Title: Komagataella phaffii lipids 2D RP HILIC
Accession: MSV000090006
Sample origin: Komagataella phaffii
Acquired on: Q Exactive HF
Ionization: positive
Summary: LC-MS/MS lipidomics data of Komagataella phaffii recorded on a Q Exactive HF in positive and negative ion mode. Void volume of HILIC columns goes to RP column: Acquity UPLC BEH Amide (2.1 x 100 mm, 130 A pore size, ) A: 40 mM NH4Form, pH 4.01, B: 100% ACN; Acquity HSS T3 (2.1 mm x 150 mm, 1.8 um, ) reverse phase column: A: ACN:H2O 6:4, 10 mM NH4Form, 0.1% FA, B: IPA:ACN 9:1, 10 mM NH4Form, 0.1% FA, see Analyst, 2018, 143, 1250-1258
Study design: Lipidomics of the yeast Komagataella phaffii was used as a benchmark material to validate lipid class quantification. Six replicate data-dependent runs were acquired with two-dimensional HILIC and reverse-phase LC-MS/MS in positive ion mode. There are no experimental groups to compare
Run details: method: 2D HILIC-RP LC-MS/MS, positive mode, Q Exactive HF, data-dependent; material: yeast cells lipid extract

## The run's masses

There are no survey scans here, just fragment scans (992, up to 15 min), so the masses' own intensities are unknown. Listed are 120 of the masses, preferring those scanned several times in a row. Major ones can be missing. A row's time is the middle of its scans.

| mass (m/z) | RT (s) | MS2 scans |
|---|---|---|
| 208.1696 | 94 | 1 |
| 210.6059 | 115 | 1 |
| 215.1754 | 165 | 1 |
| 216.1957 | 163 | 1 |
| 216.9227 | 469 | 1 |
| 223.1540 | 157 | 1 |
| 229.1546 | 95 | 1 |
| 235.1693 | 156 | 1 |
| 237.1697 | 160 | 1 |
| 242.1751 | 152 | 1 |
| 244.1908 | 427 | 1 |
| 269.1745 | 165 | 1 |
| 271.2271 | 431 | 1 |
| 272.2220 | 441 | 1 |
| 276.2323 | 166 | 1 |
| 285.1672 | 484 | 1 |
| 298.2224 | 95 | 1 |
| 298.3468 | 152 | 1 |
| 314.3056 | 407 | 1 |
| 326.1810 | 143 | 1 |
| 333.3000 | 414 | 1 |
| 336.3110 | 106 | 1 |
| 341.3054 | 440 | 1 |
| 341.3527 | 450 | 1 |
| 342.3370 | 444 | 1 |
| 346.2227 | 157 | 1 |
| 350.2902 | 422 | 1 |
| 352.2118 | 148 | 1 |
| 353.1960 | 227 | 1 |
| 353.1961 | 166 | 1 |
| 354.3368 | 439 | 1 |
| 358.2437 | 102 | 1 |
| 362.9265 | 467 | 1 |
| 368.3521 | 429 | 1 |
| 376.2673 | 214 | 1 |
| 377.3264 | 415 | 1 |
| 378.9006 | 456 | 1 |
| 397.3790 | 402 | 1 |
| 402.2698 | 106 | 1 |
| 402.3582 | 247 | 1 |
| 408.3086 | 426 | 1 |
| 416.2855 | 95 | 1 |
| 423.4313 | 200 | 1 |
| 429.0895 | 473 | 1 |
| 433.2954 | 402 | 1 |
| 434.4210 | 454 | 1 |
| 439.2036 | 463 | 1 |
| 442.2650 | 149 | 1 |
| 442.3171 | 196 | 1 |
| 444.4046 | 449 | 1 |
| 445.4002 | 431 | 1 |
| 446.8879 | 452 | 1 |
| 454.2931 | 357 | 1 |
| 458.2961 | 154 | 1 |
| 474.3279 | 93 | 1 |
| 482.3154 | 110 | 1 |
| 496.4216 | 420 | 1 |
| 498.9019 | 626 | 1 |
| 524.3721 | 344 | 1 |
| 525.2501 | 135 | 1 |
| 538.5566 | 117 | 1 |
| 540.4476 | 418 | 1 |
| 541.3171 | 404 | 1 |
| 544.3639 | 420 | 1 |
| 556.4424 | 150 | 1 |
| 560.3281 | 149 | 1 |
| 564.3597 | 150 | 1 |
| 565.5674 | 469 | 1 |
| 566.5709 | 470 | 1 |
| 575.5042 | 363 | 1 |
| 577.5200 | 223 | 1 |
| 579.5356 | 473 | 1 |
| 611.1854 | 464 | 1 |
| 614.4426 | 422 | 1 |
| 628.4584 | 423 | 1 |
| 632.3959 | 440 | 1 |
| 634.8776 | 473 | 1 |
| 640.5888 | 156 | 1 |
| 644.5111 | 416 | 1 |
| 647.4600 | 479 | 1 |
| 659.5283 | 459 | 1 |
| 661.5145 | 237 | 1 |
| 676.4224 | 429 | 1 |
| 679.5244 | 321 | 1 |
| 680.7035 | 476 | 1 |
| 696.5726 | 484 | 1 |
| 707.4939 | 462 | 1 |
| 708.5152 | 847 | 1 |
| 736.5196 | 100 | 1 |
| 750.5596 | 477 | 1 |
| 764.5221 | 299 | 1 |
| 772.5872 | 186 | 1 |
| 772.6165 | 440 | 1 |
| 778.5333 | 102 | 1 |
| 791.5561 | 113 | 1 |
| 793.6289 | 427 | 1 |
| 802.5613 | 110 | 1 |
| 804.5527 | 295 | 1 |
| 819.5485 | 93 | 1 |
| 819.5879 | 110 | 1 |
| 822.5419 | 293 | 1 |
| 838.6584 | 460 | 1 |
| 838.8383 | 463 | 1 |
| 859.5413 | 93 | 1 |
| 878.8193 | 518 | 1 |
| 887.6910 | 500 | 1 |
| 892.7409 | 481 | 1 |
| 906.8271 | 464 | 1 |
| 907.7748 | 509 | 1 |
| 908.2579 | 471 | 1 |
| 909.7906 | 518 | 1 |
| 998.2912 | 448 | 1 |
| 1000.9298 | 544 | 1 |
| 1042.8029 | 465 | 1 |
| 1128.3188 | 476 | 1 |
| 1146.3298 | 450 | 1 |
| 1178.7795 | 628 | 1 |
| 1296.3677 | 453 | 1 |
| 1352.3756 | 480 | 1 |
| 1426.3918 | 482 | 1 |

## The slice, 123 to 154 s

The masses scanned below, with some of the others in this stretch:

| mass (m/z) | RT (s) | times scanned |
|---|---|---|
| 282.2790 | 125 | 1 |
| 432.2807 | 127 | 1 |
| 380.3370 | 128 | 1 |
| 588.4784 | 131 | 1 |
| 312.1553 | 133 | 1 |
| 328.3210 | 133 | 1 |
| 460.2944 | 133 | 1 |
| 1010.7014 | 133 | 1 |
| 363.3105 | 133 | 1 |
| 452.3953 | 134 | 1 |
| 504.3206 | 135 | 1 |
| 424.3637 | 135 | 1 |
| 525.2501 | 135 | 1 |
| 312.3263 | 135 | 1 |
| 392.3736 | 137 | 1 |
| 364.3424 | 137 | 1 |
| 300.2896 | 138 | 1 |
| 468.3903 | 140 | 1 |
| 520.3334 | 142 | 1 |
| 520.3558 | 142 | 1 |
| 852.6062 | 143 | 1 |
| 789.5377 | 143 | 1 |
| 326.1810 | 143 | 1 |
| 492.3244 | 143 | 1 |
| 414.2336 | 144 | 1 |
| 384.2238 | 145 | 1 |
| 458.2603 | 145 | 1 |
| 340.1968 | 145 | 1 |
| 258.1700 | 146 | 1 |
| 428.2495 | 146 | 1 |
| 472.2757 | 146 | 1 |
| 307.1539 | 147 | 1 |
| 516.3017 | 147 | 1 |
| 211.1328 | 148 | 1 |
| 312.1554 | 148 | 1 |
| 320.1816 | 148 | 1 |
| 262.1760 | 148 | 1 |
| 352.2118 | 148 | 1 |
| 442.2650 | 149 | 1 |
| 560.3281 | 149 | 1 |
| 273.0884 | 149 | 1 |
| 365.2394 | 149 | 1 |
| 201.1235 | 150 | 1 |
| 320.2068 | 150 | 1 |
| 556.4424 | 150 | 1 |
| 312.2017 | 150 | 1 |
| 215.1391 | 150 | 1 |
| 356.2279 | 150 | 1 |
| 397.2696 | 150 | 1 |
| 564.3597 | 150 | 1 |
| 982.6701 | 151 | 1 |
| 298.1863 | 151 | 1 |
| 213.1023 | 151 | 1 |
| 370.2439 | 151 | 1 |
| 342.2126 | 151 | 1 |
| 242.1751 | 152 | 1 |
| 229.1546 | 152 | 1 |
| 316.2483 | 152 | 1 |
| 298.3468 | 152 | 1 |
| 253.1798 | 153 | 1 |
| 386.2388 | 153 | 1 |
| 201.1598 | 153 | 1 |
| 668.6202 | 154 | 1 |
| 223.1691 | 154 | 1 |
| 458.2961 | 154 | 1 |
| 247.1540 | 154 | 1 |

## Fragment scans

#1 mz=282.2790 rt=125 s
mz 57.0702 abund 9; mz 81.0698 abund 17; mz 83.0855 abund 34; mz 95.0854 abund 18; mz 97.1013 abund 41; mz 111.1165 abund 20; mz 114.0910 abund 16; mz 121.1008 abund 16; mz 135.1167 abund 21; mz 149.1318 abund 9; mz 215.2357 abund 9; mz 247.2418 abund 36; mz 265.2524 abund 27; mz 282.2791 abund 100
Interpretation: C18H35NO, seen as [M+H]+: FA 18:1 amide.
Peak formulas, by exact mass: 57.0702 C4H9+; 81.0698 C6H9+; 83.0855 C6H11+; 95.0854 C7H11+; 97.1013 C7H13+; 111.1165 C8H15+; 114.0910 C6H12NO+; 121.1008 C9H13+; 135.1167 C10H15+; 149.1318 C11H17+; 247.2418 C18H31+ (loss of H2O + NH3); 265.2524 C18H33O+ (loss of NH3); 282.2791 precursor

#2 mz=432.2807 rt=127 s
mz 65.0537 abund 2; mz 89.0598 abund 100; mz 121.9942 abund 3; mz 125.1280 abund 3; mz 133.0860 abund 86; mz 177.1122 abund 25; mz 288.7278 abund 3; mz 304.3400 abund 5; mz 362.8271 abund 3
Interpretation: [M+NH4]+ of C18H38O10, probably Nonaethylene glycol, OCCOCCOCCOCCOCCOCCOCCOCCOCCO.
Possible structures for C18H38O10 [M+NH4]+ (probability): Nonaethylene glycol, OCCOCCOCCOCCOCCOCCOCCOCCOCCO (0.86); none of these (0.14)
Peak formulas, by exact mass: 89.0598 C4H9O2+; 133.0860 C6H13O3+; 177.1122 C8H17O4+

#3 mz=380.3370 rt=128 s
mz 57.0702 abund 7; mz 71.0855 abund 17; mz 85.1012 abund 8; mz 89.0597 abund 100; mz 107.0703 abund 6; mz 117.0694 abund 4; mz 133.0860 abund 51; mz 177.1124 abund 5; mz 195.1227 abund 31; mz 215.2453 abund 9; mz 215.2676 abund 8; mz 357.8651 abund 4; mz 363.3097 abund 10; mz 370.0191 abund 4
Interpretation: [M+NH4]+ of C20H42O5; probably 3,6,9,12-Tetraoxatetracosan-1-ol, CCCCCCCCCCCCOCCOCCOCCOCCO or a near isomer.
Peak formulas, by exact mass: 57.0702 C4H9+; 71.0855 C5H11+; 85.1012 C6H13+; 107.0703 C4H11O3+; 117.0694 C9H9+; 195.1227 C8H19O5+; 363.3097 C20H43O5+ (loss of NH3)

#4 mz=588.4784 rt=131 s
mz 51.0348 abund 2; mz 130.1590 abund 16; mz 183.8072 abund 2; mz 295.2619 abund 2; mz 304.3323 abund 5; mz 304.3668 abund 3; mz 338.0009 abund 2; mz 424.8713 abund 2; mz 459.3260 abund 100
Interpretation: Ranked ion formulas (unconfirmed): C40H62NO2+, score 0.73. Assuming C40H62NO2+: peaks explained: 459.3260 C32H43O2+, 130.1590 C8H20N+.

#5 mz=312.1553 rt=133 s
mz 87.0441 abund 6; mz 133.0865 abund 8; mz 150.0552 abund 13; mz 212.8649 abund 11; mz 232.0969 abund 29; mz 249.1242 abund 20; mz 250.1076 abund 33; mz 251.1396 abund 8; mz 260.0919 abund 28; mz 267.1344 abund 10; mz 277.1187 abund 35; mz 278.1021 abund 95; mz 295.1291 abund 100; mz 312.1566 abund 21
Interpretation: Ion C14H22N3O5+, likely [M+NH4]+ of C14H18N2O5; structure open.
Possible structures for C14H18N2O5 [M+NH4]+ (probability): NC(=O)CCC(C(=O)O)N1C(=O)C2C3CCC(C3)C2C1=O (0.18); NC(=O)C(CCC(=O)O)N1C(=O)C2C3CCC(C3)C2C1=O (0.03); none of these (0.79)
Peak formulas, by exact mass: 87.0441 C4H7O2+; 133.0865 C6H13O3+; 150.0552 C8H8NO2+; 232.0969 C13H14NO3+; 249.1242 C13H17N2O3+ (loss of CH5NO2); 250.1076 C13H16NO4+ (loss of CH6N2O); 251.1396 C13H19N2O3+ (loss of CH3NO2); 267.1344 C13H19N2O4+ (loss of CH3NO); 277.1187 C14H17N2O4+ (loss of H2O + NH3); 295.1291 C14H19N2O5+ (loss of NH3); 312.1566 precursor

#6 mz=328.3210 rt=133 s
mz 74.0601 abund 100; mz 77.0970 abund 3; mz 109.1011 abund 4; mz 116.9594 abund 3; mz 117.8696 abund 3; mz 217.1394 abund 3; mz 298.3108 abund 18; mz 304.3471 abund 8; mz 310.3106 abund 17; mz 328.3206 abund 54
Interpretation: The ion is C20H42NO2+.
Peak formulas, by exact mass: 74.0601 C3H8NO+; 298.3108 C19H40NO+ (loss of CH2O); 310.3106 C20H40NO+ (loss of H2O); 328.3206 precursor

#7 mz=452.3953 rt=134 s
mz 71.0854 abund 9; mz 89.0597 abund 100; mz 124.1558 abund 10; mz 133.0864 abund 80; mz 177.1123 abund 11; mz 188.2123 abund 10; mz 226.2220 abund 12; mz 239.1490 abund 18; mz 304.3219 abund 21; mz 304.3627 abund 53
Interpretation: Ion C24H54NO6+, likely [M+NH4]+ of C24H50O6; structure open.
Peak formulas, by exact mass: 71.0854 C5H11+; 239.1490 C10H23O6+

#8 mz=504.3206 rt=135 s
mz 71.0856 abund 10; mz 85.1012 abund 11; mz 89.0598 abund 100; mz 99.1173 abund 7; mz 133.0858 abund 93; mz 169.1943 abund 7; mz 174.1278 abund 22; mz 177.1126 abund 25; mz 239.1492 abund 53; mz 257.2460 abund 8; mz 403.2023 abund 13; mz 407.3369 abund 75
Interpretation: The ion is C22H50NO9S+.
Peak formulas, by exact mass: 71.0856 C5H11+; 85.1012 C6H13+; 89.0598 C4H9O2+; 99.1173 C7H15+; 133.0858 C6H13O3+; 169.1943 C12H25+; 174.1278 C12H16N+; 177.1126 C8H17O4+; 239.1492 C10H23O6+; 407.3369 C22H47O6+ (loss of H3NO3S)

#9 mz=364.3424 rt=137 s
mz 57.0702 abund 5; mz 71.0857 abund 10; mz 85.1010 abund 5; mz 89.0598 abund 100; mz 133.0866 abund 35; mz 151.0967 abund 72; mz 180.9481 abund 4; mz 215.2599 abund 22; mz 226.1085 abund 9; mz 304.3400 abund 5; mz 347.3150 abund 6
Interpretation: Ion C20H46NO4+, likely [M+NH4]+ of C20H42O4; structure open. Class: Organooxygen compounds.
Possible structures for C20H42O4 [M+NH4]+ (probability): 2-[2-(2-tetradecoxyethoxy)ethoxy]ethanol, CCCCCCCCCCCCCCOCCOCCOCCO (0.59); none of these (0.41)
Peak formulas, by exact mass: 57.0702 C4H9+; 71.0857 C5H11+; 85.1010 C6H13+; 151.0967 C6H15O4+; 347.3150 C20H43O4+ (loss of NH3)

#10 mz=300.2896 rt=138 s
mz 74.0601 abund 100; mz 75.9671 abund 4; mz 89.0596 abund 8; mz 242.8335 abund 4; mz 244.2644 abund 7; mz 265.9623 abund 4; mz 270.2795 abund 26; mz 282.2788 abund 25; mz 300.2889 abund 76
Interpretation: Ion C18H38NO2+, likely [M+H]+ of C18H37NO2; structure open.
Peak formulas, by exact mass: 74.0601 C3H8NO+; 244.2644 C15H34NO+ (loss of C3H4O); 270.2795 C17H36NO+ (loss of CH2O); 282.2788 C18H36NO+ (loss of H2O); 300.2889 precursor

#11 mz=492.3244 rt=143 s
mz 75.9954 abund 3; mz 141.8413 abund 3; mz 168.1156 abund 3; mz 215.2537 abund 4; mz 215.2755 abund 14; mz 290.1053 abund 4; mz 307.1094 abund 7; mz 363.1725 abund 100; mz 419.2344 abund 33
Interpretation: The ion is C28H47NO4P+. This ion alone may not settle the call.
Peak formulas, by exact mass: 307.1094 C16H20O4P+; 363.1725 C20H28O4P+; 419.2344 C24H36O4P+ (loss of C4H11N)

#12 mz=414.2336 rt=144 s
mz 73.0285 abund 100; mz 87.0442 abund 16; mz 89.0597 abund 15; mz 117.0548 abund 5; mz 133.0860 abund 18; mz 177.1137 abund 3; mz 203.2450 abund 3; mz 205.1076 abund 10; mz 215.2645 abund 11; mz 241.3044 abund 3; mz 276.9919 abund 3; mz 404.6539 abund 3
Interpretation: Ion C17H36NO10+, likely [M+NH4]+ of C17H32O10; structure open. Class: Carboxylic acids and derivatives.
Peak formulas, by exact mass: 73.0285 C3H5O2+; 87.0442 C4H7O2+; 89.0597 C4H9O2+; 117.0548 C5H9O3+; 133.0860 C6H13O3+; 205.1076 C9H17O5+

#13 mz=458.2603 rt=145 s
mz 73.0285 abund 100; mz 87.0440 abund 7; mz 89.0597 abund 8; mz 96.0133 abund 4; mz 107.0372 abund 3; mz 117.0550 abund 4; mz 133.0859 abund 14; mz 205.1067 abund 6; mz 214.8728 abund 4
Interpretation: Ion C19H40NO11+, likely [M+NH4]+ of C19H36O11; structure open.
Peak formulas, by exact mass: 73.0285 C3H5O2+; 87.0440 C4H7O2+; 89.0597 C4H9O2+; 133.0859 C6H13O3+; 205.1067 C9H17O5+

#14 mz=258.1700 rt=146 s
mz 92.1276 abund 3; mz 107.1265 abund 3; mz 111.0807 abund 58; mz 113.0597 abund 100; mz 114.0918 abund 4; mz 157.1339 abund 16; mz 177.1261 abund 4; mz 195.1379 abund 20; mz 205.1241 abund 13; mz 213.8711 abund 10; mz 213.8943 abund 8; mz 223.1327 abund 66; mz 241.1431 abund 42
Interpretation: The ion is C13H24NO4+.
Peak formulas, by exact mass: 111.0807 C7H11O+; 113.0597 C6H9O2+; 195.1379 C12H19O2+ (loss of CH5NO2); 223.1327 C13H19O3+ (loss of H2O + NH3); 241.1431 C13H21O4+ (loss of NH3)

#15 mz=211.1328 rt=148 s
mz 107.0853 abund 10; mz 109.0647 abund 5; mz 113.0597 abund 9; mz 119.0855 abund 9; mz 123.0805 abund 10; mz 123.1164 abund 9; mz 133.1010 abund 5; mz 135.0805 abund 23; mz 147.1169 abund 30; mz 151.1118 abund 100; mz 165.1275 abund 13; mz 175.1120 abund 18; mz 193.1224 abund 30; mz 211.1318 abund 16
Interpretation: Ion C12H19O3+, likely [M+H]+ of C12H18O3; structure open.
Peak formulas, by exact mass: 107.0853 C8H11+; 109.0647 C7H9O+; 113.0597 C6H9O2+ (loss of C6H10O); 119.0855 C9H11+ (loss of C3H8O3); 123.0805 C8H11O+ (loss of C4H8O2); 123.1164 C9H15+ (loss of C3H4O3); 133.1010 C10H13+ (loss of C2H6O3); 135.0805 C9H11O+ (loss of C3H8O2); 147.1169 C11H15+ (loss of CH2O2 + H2O); 151.1118 C10H15O+ (loss of C2H4O2); 165.1275 C11H17O+ (loss of CH2O2); 175.1120 C12H15O+ (loss of 2 H2O); 193.1224 C12H17O2+ (loss of H2O); 211.1318 precursor

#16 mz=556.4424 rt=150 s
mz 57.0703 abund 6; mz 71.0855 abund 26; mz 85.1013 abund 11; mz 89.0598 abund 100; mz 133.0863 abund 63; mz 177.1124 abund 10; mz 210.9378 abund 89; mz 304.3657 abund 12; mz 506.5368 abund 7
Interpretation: [M+NH4]+ of C28H58O9; a weak lead is Octaethylene glycol monododecyl ether, CCCCCCCCCCCCOCCOCCOCCOCCOCCOCCOCCOCCO or something close to it. Class: Organooxygen compounds.
Peak formulas, by exact mass: 57.0703 C4H9+; 71.0855 C5H11+; 85.1013 C6H13+; 89.0598 C4H9O2+; 133.0863 C6H13O3+; 177.1124 C8H17O4+

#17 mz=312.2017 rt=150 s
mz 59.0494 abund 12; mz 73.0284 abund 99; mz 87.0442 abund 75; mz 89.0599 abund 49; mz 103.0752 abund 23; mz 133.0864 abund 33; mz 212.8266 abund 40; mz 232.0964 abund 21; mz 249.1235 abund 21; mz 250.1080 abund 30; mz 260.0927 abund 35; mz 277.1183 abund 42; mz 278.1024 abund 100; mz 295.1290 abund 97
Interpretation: By mass alone: 133.0864 C6H13O3+, 89.0599 C4H9O2+, 87.0442 C4H7O2+, 73.0284 C3H5O2+, 59.0494 C3H7O+. Often a marker: 133.0864 (polyethylene glycol unit), 89.0599 (polyethylene glycol unit); isomers are possible.

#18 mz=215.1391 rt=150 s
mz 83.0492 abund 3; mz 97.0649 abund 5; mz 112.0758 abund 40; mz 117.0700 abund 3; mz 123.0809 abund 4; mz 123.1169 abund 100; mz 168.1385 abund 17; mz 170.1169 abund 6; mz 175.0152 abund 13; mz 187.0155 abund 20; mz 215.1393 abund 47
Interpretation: Ranked ion formulas (unconfirmed): C10H19N2O3+, score 0.73. The first would be C10H18N2O3 as [M+H]+. Assuming C10H19N2O3+: fragment formulas: 170.1169 C9H16NO2+, 123.1169 C9H15+, 123.0809 C8H11O+, 112.0758 C6H10NO+, 97.0649 C6H9O+.

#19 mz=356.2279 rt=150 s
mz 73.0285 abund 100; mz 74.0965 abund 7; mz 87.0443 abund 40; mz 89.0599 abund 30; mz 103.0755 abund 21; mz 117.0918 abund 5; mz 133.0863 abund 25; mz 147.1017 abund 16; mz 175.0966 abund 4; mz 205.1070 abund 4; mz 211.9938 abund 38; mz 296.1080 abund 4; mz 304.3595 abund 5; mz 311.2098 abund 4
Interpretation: Ion C15H34NO8+, likely [M+NH4]+ of C15H30O8; structure open.
Possible structures for C15H30O8 [M+NH4]+ (probability): COCCOCCOCCOCCOCCOCCC(=O)OC (0.08); COCCOCCOCCOCCOCCOCCOCC=O (0.03); none of these (0.89)
Peak formulas, by exact mass: 73.0285 C3H5O2+; 87.0443 C4H7O2+; 89.0599 C4H9O2+; 103.0755 C5H11O2+; 117.0918 C6H13O2+; 133.0863 C6H13O3+; 147.1017 C7H15O3+; 175.0966 C8H15O4+

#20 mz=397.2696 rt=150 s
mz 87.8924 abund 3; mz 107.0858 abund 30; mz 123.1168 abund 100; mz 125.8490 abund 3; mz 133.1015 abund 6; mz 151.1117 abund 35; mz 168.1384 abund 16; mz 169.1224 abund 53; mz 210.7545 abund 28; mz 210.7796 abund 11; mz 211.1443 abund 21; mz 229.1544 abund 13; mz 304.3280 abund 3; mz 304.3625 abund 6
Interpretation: Ranked ion formulas (unconfirmed): C21H37N2O5+, score 0.70. The first would be C21H36N2O5 as [M+H]+. Assuming C21H37N2O5+: peaks explained: 229.1544 C11H21N2O3+, 211.1443 C11H19N2O2+, 169.1224 C10H17O2+, 168.1384 C10H18NO+, 151.1117 C10H15O+, 133.1015 C10H13+, 123.1168 C9H15+, 107.0858 C8H11+.

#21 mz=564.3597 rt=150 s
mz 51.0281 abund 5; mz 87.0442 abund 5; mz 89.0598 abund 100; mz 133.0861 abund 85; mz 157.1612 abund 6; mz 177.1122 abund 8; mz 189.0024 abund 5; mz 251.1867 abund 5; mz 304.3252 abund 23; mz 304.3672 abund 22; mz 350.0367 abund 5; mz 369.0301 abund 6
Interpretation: dodecaethylene glycol, OCCOCCOCCOCCOCCOCCOCCOCCOCCOCCOCCOCCO; C24H50O13, [M+NH4]+. No standard was run.
Possible structures for C24H50O13 [M+NH4]+ (probability): dodecaethylene glycol, OCCOCCOCCOCCOCCOCCOCCOCCOCCOCCOCCOCCO (0.93); none of these (0.07)
Peak formulas, by exact mass: 87.0442 C4H7O2+; 89.0598 C4H9O2+; 133.0861 C6H13O3+; 177.1122 C8H17O4+; 189.0024 C6H5O7+; 251.1867 C12H27O5+

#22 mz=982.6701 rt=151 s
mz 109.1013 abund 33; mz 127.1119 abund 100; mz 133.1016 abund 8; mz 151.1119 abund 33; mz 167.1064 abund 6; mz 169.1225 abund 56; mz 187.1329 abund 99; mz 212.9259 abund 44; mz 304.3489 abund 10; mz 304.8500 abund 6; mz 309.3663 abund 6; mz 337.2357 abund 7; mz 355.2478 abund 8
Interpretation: By mass alone: 169.1225 C10H17O2+, 151.1119 C10H15O+, 133.1016 C10H13+, 127.1119 C8H15O+, 109.1013 C8H13+.

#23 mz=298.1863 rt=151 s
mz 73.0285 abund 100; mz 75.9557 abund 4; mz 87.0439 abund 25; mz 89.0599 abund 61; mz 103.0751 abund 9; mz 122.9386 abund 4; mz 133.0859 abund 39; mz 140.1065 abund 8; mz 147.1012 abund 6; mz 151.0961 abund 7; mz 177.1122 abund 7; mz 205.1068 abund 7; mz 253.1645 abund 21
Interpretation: The ion is C12H28NO7+.
Peak formulas, by exact mass: 73.0285 C3H5O2+; 87.0439 C4H7O2+; 89.0599 C4H9O2+; 103.0751 C5H11O2+; 133.0859 C6H13O3+; 147.1012 C7H15O3+; 151.0961 C6H15O4+; 177.1122 C8H17O4+; 205.1068 C9H17O5+; 253.1645 C11H25O6+ (loss of CH3NO)

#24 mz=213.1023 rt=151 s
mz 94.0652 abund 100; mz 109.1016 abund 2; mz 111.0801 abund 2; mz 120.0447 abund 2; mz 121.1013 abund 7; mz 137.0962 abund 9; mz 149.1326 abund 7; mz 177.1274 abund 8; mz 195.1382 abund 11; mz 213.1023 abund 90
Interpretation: 1,3-Diphenylurea, O=C(Nc1ccccc1)Nc1ccccc1; C13H12N2O, [M+H]+. No standard was run. Class: Benzene and substituted derivatives.
Possible structures for C13H12N2O [M+H]+ (probability): 1,3-Diphenylurea, O=C(Nc1ccccc1)Nc1ccccc1 (1.00); none of these (0.00)
Peak formulas, by exact mass: 94.0652 C6H8N+; 213.1023 precursor

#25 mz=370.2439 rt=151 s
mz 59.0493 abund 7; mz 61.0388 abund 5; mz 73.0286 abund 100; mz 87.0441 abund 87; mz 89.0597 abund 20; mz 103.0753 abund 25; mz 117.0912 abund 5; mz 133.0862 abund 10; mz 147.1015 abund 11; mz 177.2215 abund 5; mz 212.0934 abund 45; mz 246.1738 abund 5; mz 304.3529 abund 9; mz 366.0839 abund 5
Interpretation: Ion formula probably C16H36NO8+. This spectrum alone may not be enough to confirm it.
Peak formulas, by exact mass: 59.0493 C3H7O+; 73.0286 C3H5O2+; 87.0441 C4H7O2+; 89.0597 C4H9O2+; 103.0753 C5H11O2+; 117.0912 C6H13O2+; 133.0862 C6H13O3+; 147.1015 C7H15O3+

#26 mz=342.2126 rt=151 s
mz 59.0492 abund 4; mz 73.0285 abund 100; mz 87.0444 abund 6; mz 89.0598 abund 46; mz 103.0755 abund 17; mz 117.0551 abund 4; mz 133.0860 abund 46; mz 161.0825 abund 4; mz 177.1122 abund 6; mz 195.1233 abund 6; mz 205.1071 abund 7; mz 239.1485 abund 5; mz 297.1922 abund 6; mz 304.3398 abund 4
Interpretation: Ion C14H32NO8+, likely [M+NH4]+ of C14H28O8; structure open.
Possible structures for C14H28O8 [M+NH4]+ (probability): COCCOCCOCCOCCOCCOCCOC=O (0.17); none of these (0.83)
Peak formulas, by exact mass: 73.0285 C3H5O2+; 87.0444 C4H7O2+; 89.0598 C4H9O2+; 103.0755 C5H11O2+; 133.0860 C6H13O3+; 177.1122 C8H17O4+; 195.1233 C8H19O5+; 239.1485 C10H23O6+; 297.1922 C13H29O7+ (loss of CH3NO)

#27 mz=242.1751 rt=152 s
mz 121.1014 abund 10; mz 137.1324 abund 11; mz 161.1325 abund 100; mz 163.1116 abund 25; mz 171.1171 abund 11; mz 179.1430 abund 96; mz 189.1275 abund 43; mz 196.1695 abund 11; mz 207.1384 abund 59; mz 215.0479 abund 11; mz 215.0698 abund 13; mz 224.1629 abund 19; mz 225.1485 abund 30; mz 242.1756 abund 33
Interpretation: The ion is C13H24NO3+.
Peak formulas, by exact mass: 121.1014 C9H13+; 137.1324 C10H17+; 161.1325 C12H17+; 163.1116 C11H15O+; 171.1171 C13H15+; 179.1430 C12H19O+ (loss of CH5NO2); 189.1275 C13H17O+ (loss of 2 H2O + NH3); 196.1695 C12H22NO+ (loss of CH2O2); 207.1384 C13H19O2+ (loss of H2O + NH3); 225.1485 C13H21O3+ (loss of NH3); 242.1756 precursor

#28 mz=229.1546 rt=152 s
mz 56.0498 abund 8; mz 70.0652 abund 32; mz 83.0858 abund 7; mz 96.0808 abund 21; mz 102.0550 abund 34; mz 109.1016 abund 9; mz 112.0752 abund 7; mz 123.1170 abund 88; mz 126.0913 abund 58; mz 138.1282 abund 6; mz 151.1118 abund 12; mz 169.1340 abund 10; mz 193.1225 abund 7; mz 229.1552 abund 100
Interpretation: Ion formula probably C11H21N2O3+. This spectrum alone may not be enough to confirm it.
Peak formulas, by exact mass: 56.0498 C3H6N+; 70.0652 C4H8N+; 83.0858 C6H11+; 96.0808 C6H10N+; 102.0550 C4H8NO2+; 109.1016 C8H13+; 112.0752 C6H10NO+; 123.1170 C9H15+; 126.0913 C7H12NO+; 138.1282 C9H16N+ (loss of C2H5NO3); 151.1118 C10H15O+ (loss of CH6N2O2); 169.1340 C9H17N2O+ (loss of C2H4O2); 229.1552 precursor

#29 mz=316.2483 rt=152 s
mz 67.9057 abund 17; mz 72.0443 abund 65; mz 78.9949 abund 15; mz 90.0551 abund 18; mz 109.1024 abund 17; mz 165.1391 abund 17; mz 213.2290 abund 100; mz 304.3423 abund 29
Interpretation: Ion formula probably C17H34NO4+.

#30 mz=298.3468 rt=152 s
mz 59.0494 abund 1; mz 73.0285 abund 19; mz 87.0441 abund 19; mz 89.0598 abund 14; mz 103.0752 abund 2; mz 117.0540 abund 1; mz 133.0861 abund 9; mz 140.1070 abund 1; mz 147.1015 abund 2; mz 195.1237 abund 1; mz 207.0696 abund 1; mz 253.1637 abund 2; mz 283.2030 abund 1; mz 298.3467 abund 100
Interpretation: By mass alone: 89.0598 C4H9O2+, 87.0441 C4H7O2+, 73.0285 C3H5O2+, 59.0494 C3H7O+. Often a marker: 89.0598 (polyethylene glycol unit); isomers are possible.

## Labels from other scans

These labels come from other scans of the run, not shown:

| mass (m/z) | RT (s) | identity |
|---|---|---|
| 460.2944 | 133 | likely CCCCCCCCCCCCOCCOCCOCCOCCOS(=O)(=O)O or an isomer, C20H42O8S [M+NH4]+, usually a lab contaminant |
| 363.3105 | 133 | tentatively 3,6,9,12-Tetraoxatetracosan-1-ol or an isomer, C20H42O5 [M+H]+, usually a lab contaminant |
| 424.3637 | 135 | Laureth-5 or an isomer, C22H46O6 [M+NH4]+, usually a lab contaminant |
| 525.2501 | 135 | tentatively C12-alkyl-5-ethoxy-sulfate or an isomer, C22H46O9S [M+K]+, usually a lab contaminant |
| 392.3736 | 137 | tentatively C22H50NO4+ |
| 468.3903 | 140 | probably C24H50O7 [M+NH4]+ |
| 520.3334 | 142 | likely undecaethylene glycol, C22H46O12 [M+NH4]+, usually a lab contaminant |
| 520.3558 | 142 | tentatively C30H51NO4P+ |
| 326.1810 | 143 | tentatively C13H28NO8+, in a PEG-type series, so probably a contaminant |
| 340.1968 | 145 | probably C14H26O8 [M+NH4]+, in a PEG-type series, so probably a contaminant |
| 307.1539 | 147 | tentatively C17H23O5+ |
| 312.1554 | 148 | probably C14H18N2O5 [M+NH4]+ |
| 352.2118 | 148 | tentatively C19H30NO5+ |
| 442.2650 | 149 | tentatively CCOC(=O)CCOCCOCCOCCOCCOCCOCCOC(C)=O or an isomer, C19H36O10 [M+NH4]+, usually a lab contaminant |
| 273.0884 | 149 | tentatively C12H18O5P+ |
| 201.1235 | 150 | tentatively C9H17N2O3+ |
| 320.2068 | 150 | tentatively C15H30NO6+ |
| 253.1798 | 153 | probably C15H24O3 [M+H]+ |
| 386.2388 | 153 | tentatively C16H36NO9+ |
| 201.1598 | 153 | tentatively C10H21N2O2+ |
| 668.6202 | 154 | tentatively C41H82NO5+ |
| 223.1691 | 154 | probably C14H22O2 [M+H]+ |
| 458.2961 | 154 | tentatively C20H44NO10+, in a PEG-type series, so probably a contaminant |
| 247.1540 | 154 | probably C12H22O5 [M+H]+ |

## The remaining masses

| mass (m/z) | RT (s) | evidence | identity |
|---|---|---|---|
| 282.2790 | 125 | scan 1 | putatively FA 18:1 amide, C18H35NO [M+H]+, usually a lab contaminant |
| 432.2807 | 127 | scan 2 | likely Nonaethylene glycol, C18H38O10 [M+NH4]+, usually a lab contaminant |
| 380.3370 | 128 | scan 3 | likely 3,6,9,12-Tetraoxatetracosan-1-ol or an isomer, C20H42O5 [M+NH4]+, usually a lab contaminant |
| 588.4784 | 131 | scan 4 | no label |
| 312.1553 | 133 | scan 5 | probably C14H18N2O5 [M+NH4]+ |
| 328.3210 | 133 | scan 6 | C20H42NO2+ |
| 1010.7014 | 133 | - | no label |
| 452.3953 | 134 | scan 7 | probably C24H50O6 [M+NH4]+ |
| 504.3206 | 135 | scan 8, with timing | probably [M+NH4]+ of the molecule that gives 525.2501 (tentatively C12-alkyl-5-ethoxy-sulfate or an isomer), usually a lab contaminant |
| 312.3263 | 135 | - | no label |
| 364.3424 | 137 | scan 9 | probably C20H42O4 [M+NH4]+ |
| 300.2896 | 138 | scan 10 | probably C18H37NO2 [M+H]+ |
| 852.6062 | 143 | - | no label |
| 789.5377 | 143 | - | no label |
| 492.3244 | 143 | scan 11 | probably C28H47NO4P+ |
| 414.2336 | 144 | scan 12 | probably C17H32O10 [M+NH4]+, in a PEG-type series, so probably a contaminant |
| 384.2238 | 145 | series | probably an ethoxylated polymer, in a series with steps of C2H4O |
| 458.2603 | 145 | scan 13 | probably C19H36O11 [M+NH4]+, in a PEG-type series, so probably a contaminant |
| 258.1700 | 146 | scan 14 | C13H24NO4+ |
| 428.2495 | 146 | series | probably an ethoxylated polymer, in a series with steps of C2H4O |
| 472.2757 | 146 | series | probably an ethoxylated polymer, in a series with steps of C2H4O |
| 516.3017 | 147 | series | probably an ethoxylated polymer, in a series with steps of C2H4O |
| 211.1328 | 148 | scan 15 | probably C12H18O3 [M+H]+ |
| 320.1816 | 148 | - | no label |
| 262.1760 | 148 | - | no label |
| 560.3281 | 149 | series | probably an ethoxylated polymer, in a series with steps of C2H4O |
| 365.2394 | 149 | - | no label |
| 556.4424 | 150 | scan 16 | tentatively Octaethylene glycol monododecyl ether or an isomer, C28H58O9 [M+NH4]+, usually a lab contaminant |
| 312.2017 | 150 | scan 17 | no label |
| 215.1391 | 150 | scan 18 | no label |
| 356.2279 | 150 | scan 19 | probably C15H30O8 [M+NH4]+ |
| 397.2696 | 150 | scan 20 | no label |
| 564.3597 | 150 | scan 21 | dodecaethylene glycol, C24H50O13 [M+NH4]+, usually a lab contaminant |
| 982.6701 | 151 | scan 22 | no label |
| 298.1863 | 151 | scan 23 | C12H28NO7+ |
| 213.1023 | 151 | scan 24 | 1,3-Diphenylurea, C13H12N2O [M+H]+, usually a lab contaminant |
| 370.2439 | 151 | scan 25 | tentatively C16H36NO8+, in a PEG-type series, so probably a contaminant |
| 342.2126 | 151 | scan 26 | probably C14H28O8 [M+NH4]+ |
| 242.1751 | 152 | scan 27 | C13H24NO3+ |
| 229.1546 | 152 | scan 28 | tentatively C11H21N2O3+ |
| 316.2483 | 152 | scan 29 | tentatively C17H34NO4+ |
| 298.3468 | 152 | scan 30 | no label |

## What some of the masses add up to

- At 135 s, 2 masses probably come from one molecule, tentatively C12-alkyl-5-ethoxy-sulfate or an isomer (C22H46O9S), usually a lab contaminant: 525.2501 [M+K]+ and 504.3206 [M+NH4]+.